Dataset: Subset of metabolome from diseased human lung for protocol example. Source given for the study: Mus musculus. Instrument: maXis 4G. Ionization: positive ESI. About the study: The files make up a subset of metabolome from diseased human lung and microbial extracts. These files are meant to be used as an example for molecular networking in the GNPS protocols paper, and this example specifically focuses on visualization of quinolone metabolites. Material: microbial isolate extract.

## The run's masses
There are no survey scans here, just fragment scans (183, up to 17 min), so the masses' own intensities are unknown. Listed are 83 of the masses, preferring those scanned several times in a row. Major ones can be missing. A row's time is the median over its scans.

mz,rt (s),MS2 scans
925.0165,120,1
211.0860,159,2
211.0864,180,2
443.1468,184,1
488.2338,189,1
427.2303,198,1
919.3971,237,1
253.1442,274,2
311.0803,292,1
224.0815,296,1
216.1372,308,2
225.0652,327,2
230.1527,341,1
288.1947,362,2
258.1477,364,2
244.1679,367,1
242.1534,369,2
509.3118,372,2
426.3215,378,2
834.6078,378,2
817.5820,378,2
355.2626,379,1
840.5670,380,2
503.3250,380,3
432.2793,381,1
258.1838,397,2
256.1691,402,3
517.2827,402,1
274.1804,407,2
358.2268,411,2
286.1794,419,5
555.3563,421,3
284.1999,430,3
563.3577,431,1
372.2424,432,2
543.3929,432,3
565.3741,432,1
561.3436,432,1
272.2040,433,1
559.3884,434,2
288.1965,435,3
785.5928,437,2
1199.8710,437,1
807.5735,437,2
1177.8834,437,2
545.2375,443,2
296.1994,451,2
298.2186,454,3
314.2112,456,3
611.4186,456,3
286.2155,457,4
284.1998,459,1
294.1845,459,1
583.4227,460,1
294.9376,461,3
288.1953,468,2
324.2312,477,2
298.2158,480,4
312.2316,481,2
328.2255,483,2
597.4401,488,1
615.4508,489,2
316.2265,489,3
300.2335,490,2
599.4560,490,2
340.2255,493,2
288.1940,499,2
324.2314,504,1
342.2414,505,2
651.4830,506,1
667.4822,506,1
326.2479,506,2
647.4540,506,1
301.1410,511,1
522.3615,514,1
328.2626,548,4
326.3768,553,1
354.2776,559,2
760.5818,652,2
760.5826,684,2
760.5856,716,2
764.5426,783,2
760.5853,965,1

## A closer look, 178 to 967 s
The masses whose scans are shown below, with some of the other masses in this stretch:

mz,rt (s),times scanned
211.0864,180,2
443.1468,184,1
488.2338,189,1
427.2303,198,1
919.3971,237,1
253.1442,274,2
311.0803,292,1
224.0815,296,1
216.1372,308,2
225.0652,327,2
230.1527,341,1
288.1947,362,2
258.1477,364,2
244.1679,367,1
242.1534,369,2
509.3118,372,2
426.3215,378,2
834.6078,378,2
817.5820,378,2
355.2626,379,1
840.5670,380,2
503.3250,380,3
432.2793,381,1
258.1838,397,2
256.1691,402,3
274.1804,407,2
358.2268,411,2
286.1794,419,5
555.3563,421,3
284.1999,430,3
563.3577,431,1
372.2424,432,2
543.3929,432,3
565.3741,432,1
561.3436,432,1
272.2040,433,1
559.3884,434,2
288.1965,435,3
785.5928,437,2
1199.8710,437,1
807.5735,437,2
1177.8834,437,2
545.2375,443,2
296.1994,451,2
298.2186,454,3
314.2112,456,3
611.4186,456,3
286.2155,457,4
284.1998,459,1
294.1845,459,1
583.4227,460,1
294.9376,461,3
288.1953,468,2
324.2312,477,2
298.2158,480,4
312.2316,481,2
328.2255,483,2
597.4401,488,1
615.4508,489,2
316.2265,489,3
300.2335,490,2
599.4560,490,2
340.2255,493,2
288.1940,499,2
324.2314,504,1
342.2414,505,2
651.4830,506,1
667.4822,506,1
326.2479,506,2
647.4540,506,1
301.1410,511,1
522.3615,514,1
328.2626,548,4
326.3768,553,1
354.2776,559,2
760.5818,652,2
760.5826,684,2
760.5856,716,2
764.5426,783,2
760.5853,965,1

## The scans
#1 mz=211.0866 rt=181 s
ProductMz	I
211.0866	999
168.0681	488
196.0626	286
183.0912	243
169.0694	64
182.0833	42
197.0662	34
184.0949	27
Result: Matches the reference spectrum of Pyocyanin. Formula C13H10N2O, ion [M+H]+, structure Cn1c2cccc(=O)c-2nc2ccccc21.
Annotated peaks: m/z 211.0866 precursor; m/z 196.0626 C12H8N2O+•; m/z 183.0912 C12H11N2+ (CO lost); m/z 168.0681 C11H8N2+•

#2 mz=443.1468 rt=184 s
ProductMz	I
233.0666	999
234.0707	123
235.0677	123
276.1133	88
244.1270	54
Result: Elutes with scan 1, and the two masses fit one molecule, C13H10N2O, as [M+H]+ there and [2M+Na]+ here. [2M+Na]+ of C13H10N2O, probably Pyocyanin, C[n+]1c2ccccc2nc2c([O-])cccc21. This ion alone may not settle the call. (p = 0.84).
Annotated peaks: m/z 233.0666 C13H10N2NaO+

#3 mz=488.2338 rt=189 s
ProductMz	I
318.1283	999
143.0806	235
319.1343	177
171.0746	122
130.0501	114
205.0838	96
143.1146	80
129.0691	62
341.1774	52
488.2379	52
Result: Likely formula C20H33N5O9 ([M+H]+, ion C20H34N5O9+). (p = 0.94).
Annotated peaks: m/z 488.2379 precursor; m/z 318.1283 C12H20N3O7+ (C8H14N2O2 lost); m/z 171.0746 C5H9N5O2+•; m/z 143.0806 C6H11N2O2+; m/z 130.0501 C5H8NO3+; m/z 129.0691 C10H9+

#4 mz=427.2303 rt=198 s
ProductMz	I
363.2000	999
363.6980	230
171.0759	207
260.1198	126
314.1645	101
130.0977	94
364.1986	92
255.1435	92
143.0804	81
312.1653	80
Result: Small ions: 171.0759 C7H11N2O3+, 143.0804 C6H11N2O2+. No confident formula. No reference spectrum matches.

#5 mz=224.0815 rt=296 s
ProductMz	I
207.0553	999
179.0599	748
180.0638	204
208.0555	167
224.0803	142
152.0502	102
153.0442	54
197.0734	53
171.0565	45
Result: Level 2: phenazine-1-carboxamide | C13H9N3O | [M+H]+ | NC(=O)c1cccc2nc3ccccc3nc12.
Annotated peaks: m/z 224.0803 precursor; m/z 207.0553 C13H7N2O+ (NH3 lost); m/z 179.0599 C12H7N2+ (CH3NO lost)

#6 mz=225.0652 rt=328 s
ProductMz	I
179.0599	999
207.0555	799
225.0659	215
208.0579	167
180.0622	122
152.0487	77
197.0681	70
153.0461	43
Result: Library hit: phenazine-1-carboxylic acid; C13H8N2O2; [M+H]+; c1cc(C(=O)O)c2nc3ccccc3nc2c1.
Annotated peaks: m/z 225.0659 precursor; m/z 207.0555 C13H7N2O+ (H2O lost); m/z 179.0599 C12H7N2+ (CH2O2 lost); m/z 152.0487 C11H6N+ (C2H3NO2 lost)

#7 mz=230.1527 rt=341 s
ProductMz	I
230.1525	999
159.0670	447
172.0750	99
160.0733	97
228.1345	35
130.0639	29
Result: Likely formula C15H19NO ([M+H]+, ion C15H20NO+). (p = 0.99).
Annotated peaks: m/z 230.1525 precursor; m/z 172.0750 C11H10NO+ (C4H10 lost); m/z 130.0639 C9H8N+ (C6H12O lost)
Candidates for C15H19NO [M+H]+, with the chance of each: 2-hexyl-1H-quinolin-4-one, CCCCCCc1cc(=O)c2ccccc2[nH]1 (in silico) (0.19); 2-(2,3-dimethylbutyl)quinoline-4-one, CC(C)C(C)Cc1cc(=O)c2ccccc2[nH]1 (0.07); not listed (0.74)

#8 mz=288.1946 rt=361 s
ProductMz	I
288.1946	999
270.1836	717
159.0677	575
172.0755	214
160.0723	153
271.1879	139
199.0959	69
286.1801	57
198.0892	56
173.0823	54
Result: Ion formula C18H26NO2+; adduct and structure open. (p = 1.00). Likely class: Quinolines and derivatives.
Annotated peaks: m/z 288.1946 precursor; m/z 270.1836 C18H24NO+ (H2O lost); m/z 172.0755 C11H10NO+ (C7H16O lost)

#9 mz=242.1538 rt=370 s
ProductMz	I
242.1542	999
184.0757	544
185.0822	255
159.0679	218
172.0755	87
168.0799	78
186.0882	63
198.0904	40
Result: Tentative formulas, best first: C16H20NO+ 0.95. If right, neutral C16H19NO, [M+H]+. Assuming C16H20NO+: fragment formulas: 198.0904 C13H12NO+, 184.0757 C12H10NO+, 172.0755 C11H10NO+, 168.0799 C12H10N+. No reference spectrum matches.

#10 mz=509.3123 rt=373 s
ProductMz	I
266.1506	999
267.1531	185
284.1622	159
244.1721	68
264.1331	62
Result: Ion formula C32H42N2NaO2+; adduct and structure open. (p = 0.92).
Annotated peaks: m/z 266.1506 C16H21NNaO+

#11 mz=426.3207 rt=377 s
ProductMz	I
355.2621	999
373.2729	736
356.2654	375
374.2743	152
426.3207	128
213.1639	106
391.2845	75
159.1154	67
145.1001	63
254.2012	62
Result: Neutral formula C24H40O5 ([M+NH4]+); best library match cholic acid, SMILES C12(C)CCC(O)CC1CC(O)C1C2CC(O)C2(C)C(C(C)CCC(=O)O)CCC12.
Annotated peaks: m/z 426.3207 precursor; m/z 391.2845 C24H39O4+ (H2O + NH3 lost); m/z 373.2729 C24H37O3+ (2 H2O + NH3 lost); m/z 355.2621 C24H35O2+; m/z 213.1639 C16H21+; m/z 159.1154 C12H15+; m/z 145.1001 C11H13+

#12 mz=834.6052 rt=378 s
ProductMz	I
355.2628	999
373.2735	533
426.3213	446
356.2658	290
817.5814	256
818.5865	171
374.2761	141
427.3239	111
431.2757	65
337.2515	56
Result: Comes out with scan 11, and together they fit one molecule, C24H40O5, as [M+NH4]+ there and [2M+NH4]+ here. The ion is then C48H84NO10+.
Annotated peaks: m/z 818.5865 C48H82O10+•; m/z 817.5814 C48H81O10+ (NH3 lost); m/z 431.2757 C26H39O5+; m/z 426.3213 C24H44NO5+; m/z 373.2735 C24H37O3+; m/z 355.2628 C24H35O2+; m/z 337.2515 C24H33O+

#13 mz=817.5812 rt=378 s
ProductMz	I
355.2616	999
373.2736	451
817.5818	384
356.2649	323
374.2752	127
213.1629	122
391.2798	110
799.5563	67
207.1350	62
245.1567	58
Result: Elutes with scan 11, and together they fit one molecule, C24H40O5, as [M+NH4]+ there and [2M+H]+ here. [2M+H]+ of cholic acid (C24H40O5); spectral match. CC(CCC(=O)O)C1CCC2C3C(O)CC4CC(O)CCC4(C)C3CC(O)C12C The isomer Muricholic acid (CC(CCC(=O)O)C1CCC2C3C(O)C(O)C4CC(O)CCC4(C)C3CCC12C) fits about as well.
Annotated peaks: m/z 817.5818 precursor; m/z 373.2736 C24H37O3+; m/z 355.2616 C24H35O2+; m/z 213.1629 C16H21+

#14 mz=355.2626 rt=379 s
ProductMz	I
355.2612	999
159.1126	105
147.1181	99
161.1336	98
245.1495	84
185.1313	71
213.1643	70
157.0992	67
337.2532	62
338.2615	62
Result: Ion formula C24H35O2+; adduct and structure open.

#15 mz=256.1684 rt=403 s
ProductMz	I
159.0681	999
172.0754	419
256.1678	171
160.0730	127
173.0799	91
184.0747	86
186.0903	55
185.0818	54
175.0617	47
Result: Ion formula C17H22NO+; adduct and structure open. (p = 1.00).
Annotated peaks: m/z 256.1678 precursor; m/z 186.0903 C12H12NO+ (C5H10 lost); m/z 184.0747 C12H10NO+ (C5H12 lost); m/z 172.0754 C11H10NO+ (C6H12 lost)

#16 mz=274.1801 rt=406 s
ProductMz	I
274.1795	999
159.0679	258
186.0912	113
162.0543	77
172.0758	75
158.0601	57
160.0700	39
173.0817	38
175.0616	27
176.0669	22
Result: Likely formula C17H23NO2 ([M+H]+, ion C17H24NO2+). (p = 0.98).
Annotated peaks: m/z 274.1795 precursor; m/z 186.0912 C12H12NO+ (C5H12O lost); m/z 175.0616 C10H9NO2+•; m/z 172.0758 C11H10NO+ (C6H14O lost); m/z 162.0543 C9H8NO2+ (C8H16 lost); m/z 158.0601 C10H8NO+ (C7H16O lost)
Candidates for C17H23NO2 [M+H]+, with the chance of each: 2-n-octyl-4-hydroxyquinoline N-oxide, CCCCCCCCc1cc(O)c2ccccc2[n+]1[O-] (0.48); 2-heptyl-1-methoxy-4(1H)-quinolinone, CCCCCCCc1cc(=O)c2ccccc2n1OC (0.05); not listed (0.47)

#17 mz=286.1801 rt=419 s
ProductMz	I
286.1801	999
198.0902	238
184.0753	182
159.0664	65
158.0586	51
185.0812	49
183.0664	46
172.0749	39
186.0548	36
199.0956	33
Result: C18H23NO2, [M+H]+, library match (level 2). SMILES c1(O)c(C)c(CC=CCCCCC)[n+]([O-])c2ccccc12 No standard was run, so an isomer is possible.
Annotated peaks: m/z 286.1801 precursor; m/z 198.0902 C13H12NO+ (C5H12O lost); m/z 186.0548 C11H8NO2+ (C7H16 lost); m/z 184.0753 C12H10NO+ (C6H14O lost); m/z 183.0664 C12H9NO+•; m/z 172.0749 C11H10NO+ (C7H14O lost); m/z 158.0586 C10H8NO+ (C8H16O lost)

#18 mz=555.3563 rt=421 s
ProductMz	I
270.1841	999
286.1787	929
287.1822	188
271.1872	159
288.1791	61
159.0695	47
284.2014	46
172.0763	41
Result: Tentative formulas, best first: C28H51N4O5S+ 0.11. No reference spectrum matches.

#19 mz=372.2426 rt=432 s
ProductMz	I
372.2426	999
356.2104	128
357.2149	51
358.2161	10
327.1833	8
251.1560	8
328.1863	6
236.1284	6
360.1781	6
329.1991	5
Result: Level 2: Gentian violet cation | C25H30N3 | [M]+ | CN(C)c1ccc(C(=C2C=CC(=[N+](C)C)C=C2)c2ccc(N(C)C)cc2)cc1.
Annotated peaks: m/z 372.2426 precursor; m/z 356.2104 C24H26N3+ (CH4 lost)

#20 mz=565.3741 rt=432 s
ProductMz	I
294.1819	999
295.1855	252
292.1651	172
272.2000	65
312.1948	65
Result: Ion formula C36H50N2NaO2+; adduct and structure open. (p = 0.98).
Annotated peaks: m/z 312.1948 C20H26NO2+; m/z 294.1819 C18H25NNaO+; m/z 292.1651 C18H23NNaO+; m/z 272.2000 C18H26NO+

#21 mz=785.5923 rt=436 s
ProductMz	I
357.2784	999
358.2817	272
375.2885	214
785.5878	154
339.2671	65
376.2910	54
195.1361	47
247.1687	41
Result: Ion formula C48H81O8+; adduct and structure open. (p = 1.00). Likely class: Steroids and steroid derivatives.
Annotated peaks: m/z 785.5878 precursor; m/z 375.2885 C24H39O3+; m/z 357.2784 C24H37O2+; m/z 339.2671 C24H35O+; m/z 247.1687 C16H23O2+

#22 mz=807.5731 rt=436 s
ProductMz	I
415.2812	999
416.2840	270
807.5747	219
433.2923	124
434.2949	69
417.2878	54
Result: Ion formula C48H80NaO8+; adduct and structure open. (p = 0.97)

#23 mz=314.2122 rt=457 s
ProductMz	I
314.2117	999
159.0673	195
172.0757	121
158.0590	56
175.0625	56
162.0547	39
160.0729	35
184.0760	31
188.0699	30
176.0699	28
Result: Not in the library, but it fragments like a known compound (CCCCCC=CCc1c(C)c(O)c2ccccc2[n+]1[O-]) offset by +28.0313 = +C2H4. 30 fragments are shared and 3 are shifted. That gives C20H27NO2 ([M+H]+). The formula is firmer than the structure.
Annotated peaks: m/z 314.2117 precursor; m/z 188.0699 C11H10NO2+ (C9H18 lost); m/z 184.0760 C12H10NO+ (C8H18O lost); m/z 176.0699 C10H10NO2+ (C10H18 lost); m/z 175.0625 C10H9NO2+•; m/z 172.0757 C11H10NO+ (C9H18O lost); m/z 162.0547 C9H8NO2+ (C11H20 lost); m/z 158.0590 C10H8NO+ (C10H20O lost)

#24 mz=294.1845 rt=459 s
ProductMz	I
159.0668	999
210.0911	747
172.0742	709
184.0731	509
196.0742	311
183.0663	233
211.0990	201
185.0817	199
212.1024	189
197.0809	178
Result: Tentative formulas, best first: C20H24NO+ 0.91. If right, neutral C20H23NO, [M+H]+. Assuming C20H24NO+: assigned ions: 210.0911 C14H12NO+, 196.0742 C13H10NO+, 172.0742 C11H10NO+. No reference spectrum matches.

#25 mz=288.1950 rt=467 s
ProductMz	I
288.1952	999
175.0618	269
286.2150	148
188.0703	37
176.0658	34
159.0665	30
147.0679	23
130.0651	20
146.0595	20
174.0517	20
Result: Ion formula C18H26NO2+; adduct and structure open. (p = 1.00).
Annotated peaks: m/z 288.1952 precursor; m/z 188.0703 C11H10NO2+ (C7H16 lost); m/z 175.0618 C10H9NO2+•; m/z 146.0595 C9H8NO+ (C9H18O lost); m/z 130.0651 C9H8N+ (C9H18O2 lost)

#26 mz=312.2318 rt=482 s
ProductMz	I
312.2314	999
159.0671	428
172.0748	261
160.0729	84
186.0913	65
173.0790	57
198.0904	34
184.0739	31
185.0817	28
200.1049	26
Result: Likely formula C21H29NO ([M+H]+, ion C21H30NO+). (p = 0.96).
Annotated peaks: m/z 312.2314 precursor; m/z 198.0904 C13H12NO+ (C8H18 lost); m/z 186.0913 C12H12NO+ (C9H18 lost); m/z 172.0748 C11H10NO+ (C10H20 lost)
Candidates for C21H29NO [M+H]+, with the chance of each: 2-(3'-(2'-hexylcyclopropyl)propyl)-4-hydroxyquinoline, CCCCCCC1CC1CCCc1cc(=O)c2ccccc2[nH]1 (0.08); CCCCCCCCCC=CCc1cc(=O)c2ccccc2[nH]1 (in silico) (0.07); not listed (0.85)

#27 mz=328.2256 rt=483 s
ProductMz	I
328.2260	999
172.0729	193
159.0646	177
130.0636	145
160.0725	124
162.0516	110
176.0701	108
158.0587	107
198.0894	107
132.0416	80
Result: Ion formula C21H30NO2+; adduct and structure open.

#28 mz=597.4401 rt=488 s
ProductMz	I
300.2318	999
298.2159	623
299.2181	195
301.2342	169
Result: Best ion formula, uncertain: C40H57N2O2+. (p = 0.82).
Annotated peaks: m/z 300.2318 C20H30NO+; m/z 298.2159 C20H28NO+

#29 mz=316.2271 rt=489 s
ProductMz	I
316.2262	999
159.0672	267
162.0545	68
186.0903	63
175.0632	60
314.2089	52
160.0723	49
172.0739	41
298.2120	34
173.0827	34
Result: Best ion formula, uncertain: C20H30NO2+. This ion alone may not settle the call. (p = 0.68).
Annotated peaks: m/z 316.2262 precursor; m/z 186.0903 C12H12NO+ (C8H18O lost); m/z 173.0827 C11H11NO+•; m/z 162.0545 C9H8NO2+ (C11H22 lost)

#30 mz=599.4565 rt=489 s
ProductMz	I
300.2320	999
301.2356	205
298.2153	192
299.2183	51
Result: Ion formula C40H59N2O2+; adduct and structure open. (p = 0.95).
Annotated peaks: m/z 300.2320 C20H30NO+; m/z 298.2153 C20H28NO+

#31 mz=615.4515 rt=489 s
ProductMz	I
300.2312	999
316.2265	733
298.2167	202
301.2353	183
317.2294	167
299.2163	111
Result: Best ion formula, uncertain: C40H59N2O3+. This ion alone may not settle the call. (p = 0.71).
Annotated peaks: m/z 316.2265 C20H30NO2+; m/z 300.2312 C20H30NO+; m/z 298.2167 C20H28NO+

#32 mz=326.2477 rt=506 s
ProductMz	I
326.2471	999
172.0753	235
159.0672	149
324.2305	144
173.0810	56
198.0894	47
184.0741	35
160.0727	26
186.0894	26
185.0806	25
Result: Likely formula C22H31NO ([M+H]+, ion C22H32NO+). (p = 0.96). Likely class: Quinolines and derivatives.
Annotated peaks: m/z 326.2471 precursor; m/z 172.0753 C11H10NO+ (C11H22 lost)

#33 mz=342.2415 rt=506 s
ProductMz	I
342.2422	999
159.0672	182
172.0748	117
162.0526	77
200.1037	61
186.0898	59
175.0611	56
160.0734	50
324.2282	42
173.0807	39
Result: Ion formula C22H32NO2+; adduct and structure open. This ion alone may not settle the call. (p = 0.92).
Annotated peaks: m/z 342.2422 precursor; m/z 186.0898 C12H12NO+ (C10H20O lost); m/z 172.0748 C11H10NO+ (C11H22O lost)

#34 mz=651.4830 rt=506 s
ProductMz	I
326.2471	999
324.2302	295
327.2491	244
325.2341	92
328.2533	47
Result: Ion formula C44H63N2O2+; adduct and structure open. (p = 0.97).
Annotated peaks: m/z 326.2471 C22H32NO+; m/z 324.2302 C22H30NO+

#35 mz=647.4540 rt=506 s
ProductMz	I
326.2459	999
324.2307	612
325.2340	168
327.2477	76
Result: Best ion formula, uncertain: C44H59N2O2+. This ion alone may not settle the call. (p = 0.58).
Annotated peaks: m/z 326.2459 C22H32NO+; m/z 324.2307 C22H30NO+

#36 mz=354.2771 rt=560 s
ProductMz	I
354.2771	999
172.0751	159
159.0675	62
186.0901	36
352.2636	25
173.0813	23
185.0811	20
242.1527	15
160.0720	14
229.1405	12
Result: Likely formula C24H35NO ([M+H]+, ion C24H36NO+). (p = 0.95). Likely class: Quinolines and derivatives.
Annotated peaks: m/z 354.2771 precursor; m/z 242.1527 C16H20NO+ (C8H16 lost); m/z 186.0901 C12H12NO+ (C12H24 lost); m/z 172.0751 C11H10NO+ (C13H26 lost)
Candidates for C24H35NO [M+H]+, with the chance of each: CCCCCCCCC=CCCCCCc1cc(=O)c2ccccc2[nH]1 (in silico) (0.12); not listed (0.88)

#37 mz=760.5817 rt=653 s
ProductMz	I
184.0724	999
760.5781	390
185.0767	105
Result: Likely formula C42H82NO8P ([M+H]+, ion C42H83NO8P+). (p = 0.98).
Annotated peaks: m/z 760.5781 precursor; m/z 184.0724 C5H15NO4P+

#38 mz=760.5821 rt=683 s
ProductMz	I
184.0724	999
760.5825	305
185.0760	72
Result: Likely formula C42H82NO8P ([M+H]+, ion C42H83NO8P+). (p = 0.98). Likely class: Glycerophospholipids.
Annotated peaks: m/z 760.5825 precursor; m/z 184.0724 C5H15NO4P+

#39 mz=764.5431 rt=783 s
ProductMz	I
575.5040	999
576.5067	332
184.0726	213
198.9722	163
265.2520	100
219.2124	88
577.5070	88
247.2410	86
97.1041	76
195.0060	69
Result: Best ion formula, uncertain: C40H79NO10P+. (p = 0.86).
Annotated peaks: m/z 575.5040 C37H67O4+; m/z 265.2520 C18H33O+; m/z 247.2410 C18H31+; m/z 184.0726 C5H15NO4P+

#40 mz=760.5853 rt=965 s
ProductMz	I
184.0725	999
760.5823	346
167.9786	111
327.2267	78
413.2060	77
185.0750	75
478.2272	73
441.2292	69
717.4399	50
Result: [M+H]+ of PC 34:1, C42H82NO8P (rule-based lipid annotation). Sum composition; the individual chains are not resolved.
Annotated peaks: m/z 760.5823 precursor; m/z 413.2060 C21H34O6P+; m/z 327.2267 C15H36O5P+; m/z 184.0725 C5H15NO4P+

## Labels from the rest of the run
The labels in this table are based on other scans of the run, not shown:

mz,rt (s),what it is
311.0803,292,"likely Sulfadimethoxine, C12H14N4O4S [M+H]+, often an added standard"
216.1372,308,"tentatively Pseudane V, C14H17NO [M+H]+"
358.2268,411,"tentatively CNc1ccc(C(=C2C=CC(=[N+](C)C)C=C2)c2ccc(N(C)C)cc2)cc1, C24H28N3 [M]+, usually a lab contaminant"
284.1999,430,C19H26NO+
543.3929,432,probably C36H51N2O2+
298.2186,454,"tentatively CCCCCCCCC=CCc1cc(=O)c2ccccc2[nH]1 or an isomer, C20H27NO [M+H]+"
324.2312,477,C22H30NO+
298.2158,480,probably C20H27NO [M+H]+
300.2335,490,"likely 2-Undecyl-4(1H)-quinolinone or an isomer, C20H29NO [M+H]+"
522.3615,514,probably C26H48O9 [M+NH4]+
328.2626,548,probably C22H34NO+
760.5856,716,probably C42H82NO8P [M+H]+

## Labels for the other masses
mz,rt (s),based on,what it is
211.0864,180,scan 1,"putatively Pyocyanin, C13H10N2O [M+H]+"
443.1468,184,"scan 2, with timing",probably [2M+Na]+ of the molecule that gives 211.0864 (putatively Pyocyanin)
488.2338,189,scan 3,probably C20H33N5O9 [M+H]+
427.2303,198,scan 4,unknown
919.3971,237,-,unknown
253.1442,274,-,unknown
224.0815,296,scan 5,"putatively phenazine-1-carboxamide, C13H9N3O [M+H]+"
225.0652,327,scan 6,"putatively phenazine-1-carboxylic acid, C13H8N2O2 [M+H]+"
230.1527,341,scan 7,probably C15H19NO [M+H]+
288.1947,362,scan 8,C18H26NO2+
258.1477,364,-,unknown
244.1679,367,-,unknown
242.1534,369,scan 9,unknown
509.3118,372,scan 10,C32H42N2NaO2+
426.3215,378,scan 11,"putatively cholic acid, C24H40O5 [M+NH4]+"
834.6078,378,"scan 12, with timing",probably [2M+NH4]+ of the molecule that gives 426.3215 (putatively cholic acid)
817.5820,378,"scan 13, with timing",probably [2M+H]+ of the molecule that gives 426.3215 (putatively cholic acid)
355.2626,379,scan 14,probably C24H35O2+
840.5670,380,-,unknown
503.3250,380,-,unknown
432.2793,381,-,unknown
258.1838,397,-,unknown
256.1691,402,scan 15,C17H22NO+
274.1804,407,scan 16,probably C17H23NO2 [M+H]+
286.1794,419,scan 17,"putatively CCCCCC=CCc1c(C)c(O)c2ccccc2[n+]1[O-], C18H23NO2 [M+H]+"
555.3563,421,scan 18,unknown
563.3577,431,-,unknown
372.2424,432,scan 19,"putatively Gentian violet cation, C25H30N3 [M]+, usually a lab contaminant"
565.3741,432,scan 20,C36H50N2NaO2+
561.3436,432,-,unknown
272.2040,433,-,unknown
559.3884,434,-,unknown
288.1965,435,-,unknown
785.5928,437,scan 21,C48H81O8+
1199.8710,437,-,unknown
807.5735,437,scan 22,C48H80NaO8+
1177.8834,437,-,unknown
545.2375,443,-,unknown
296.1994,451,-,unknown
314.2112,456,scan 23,probably C20H27NO2 [M+H]+
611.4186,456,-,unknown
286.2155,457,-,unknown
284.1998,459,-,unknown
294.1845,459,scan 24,unknown
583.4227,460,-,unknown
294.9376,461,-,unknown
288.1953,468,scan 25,C18H26NO2+
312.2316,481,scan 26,probably C21H29NO [M+H]+
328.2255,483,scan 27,probably C21H30NO2+
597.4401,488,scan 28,tentatively C40H57N2O2+
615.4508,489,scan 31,tentatively C40H59N2O3+
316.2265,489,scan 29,tentatively C20H30NO2+
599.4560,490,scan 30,C40H59N2O2+
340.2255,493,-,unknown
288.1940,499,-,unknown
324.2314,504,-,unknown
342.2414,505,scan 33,probably C22H32NO2+
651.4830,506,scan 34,C44H63N2O2+
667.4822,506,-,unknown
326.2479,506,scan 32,probably C22H31NO [M+H]+
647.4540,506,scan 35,tentatively C44H59N2O2+
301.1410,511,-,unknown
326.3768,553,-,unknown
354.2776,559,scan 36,probably C24H35NO [M+H]+
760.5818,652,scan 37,probably C42H82NO8P [M+H]+
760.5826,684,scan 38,probably C42H82NO8P [M+H]+
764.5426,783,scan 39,tentatively C40H79NO10P+
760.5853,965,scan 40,"PC 34:1, C42H82NO8P [M+H]+"

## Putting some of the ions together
- At 180 s, 2 masses probably come from one molecule, putatively Pyocyanin (C13H10N2O): 211.0864 [M+H]+ and 443.1468 [2M+Na]+.
- At 378 s, 3 masses probably come from one molecule, putatively cholic acid (C24H40O5): 426.3215 [M+NH4]+, 817.5820 [2M+H]+ and 834.6078 [2M+NH4]+.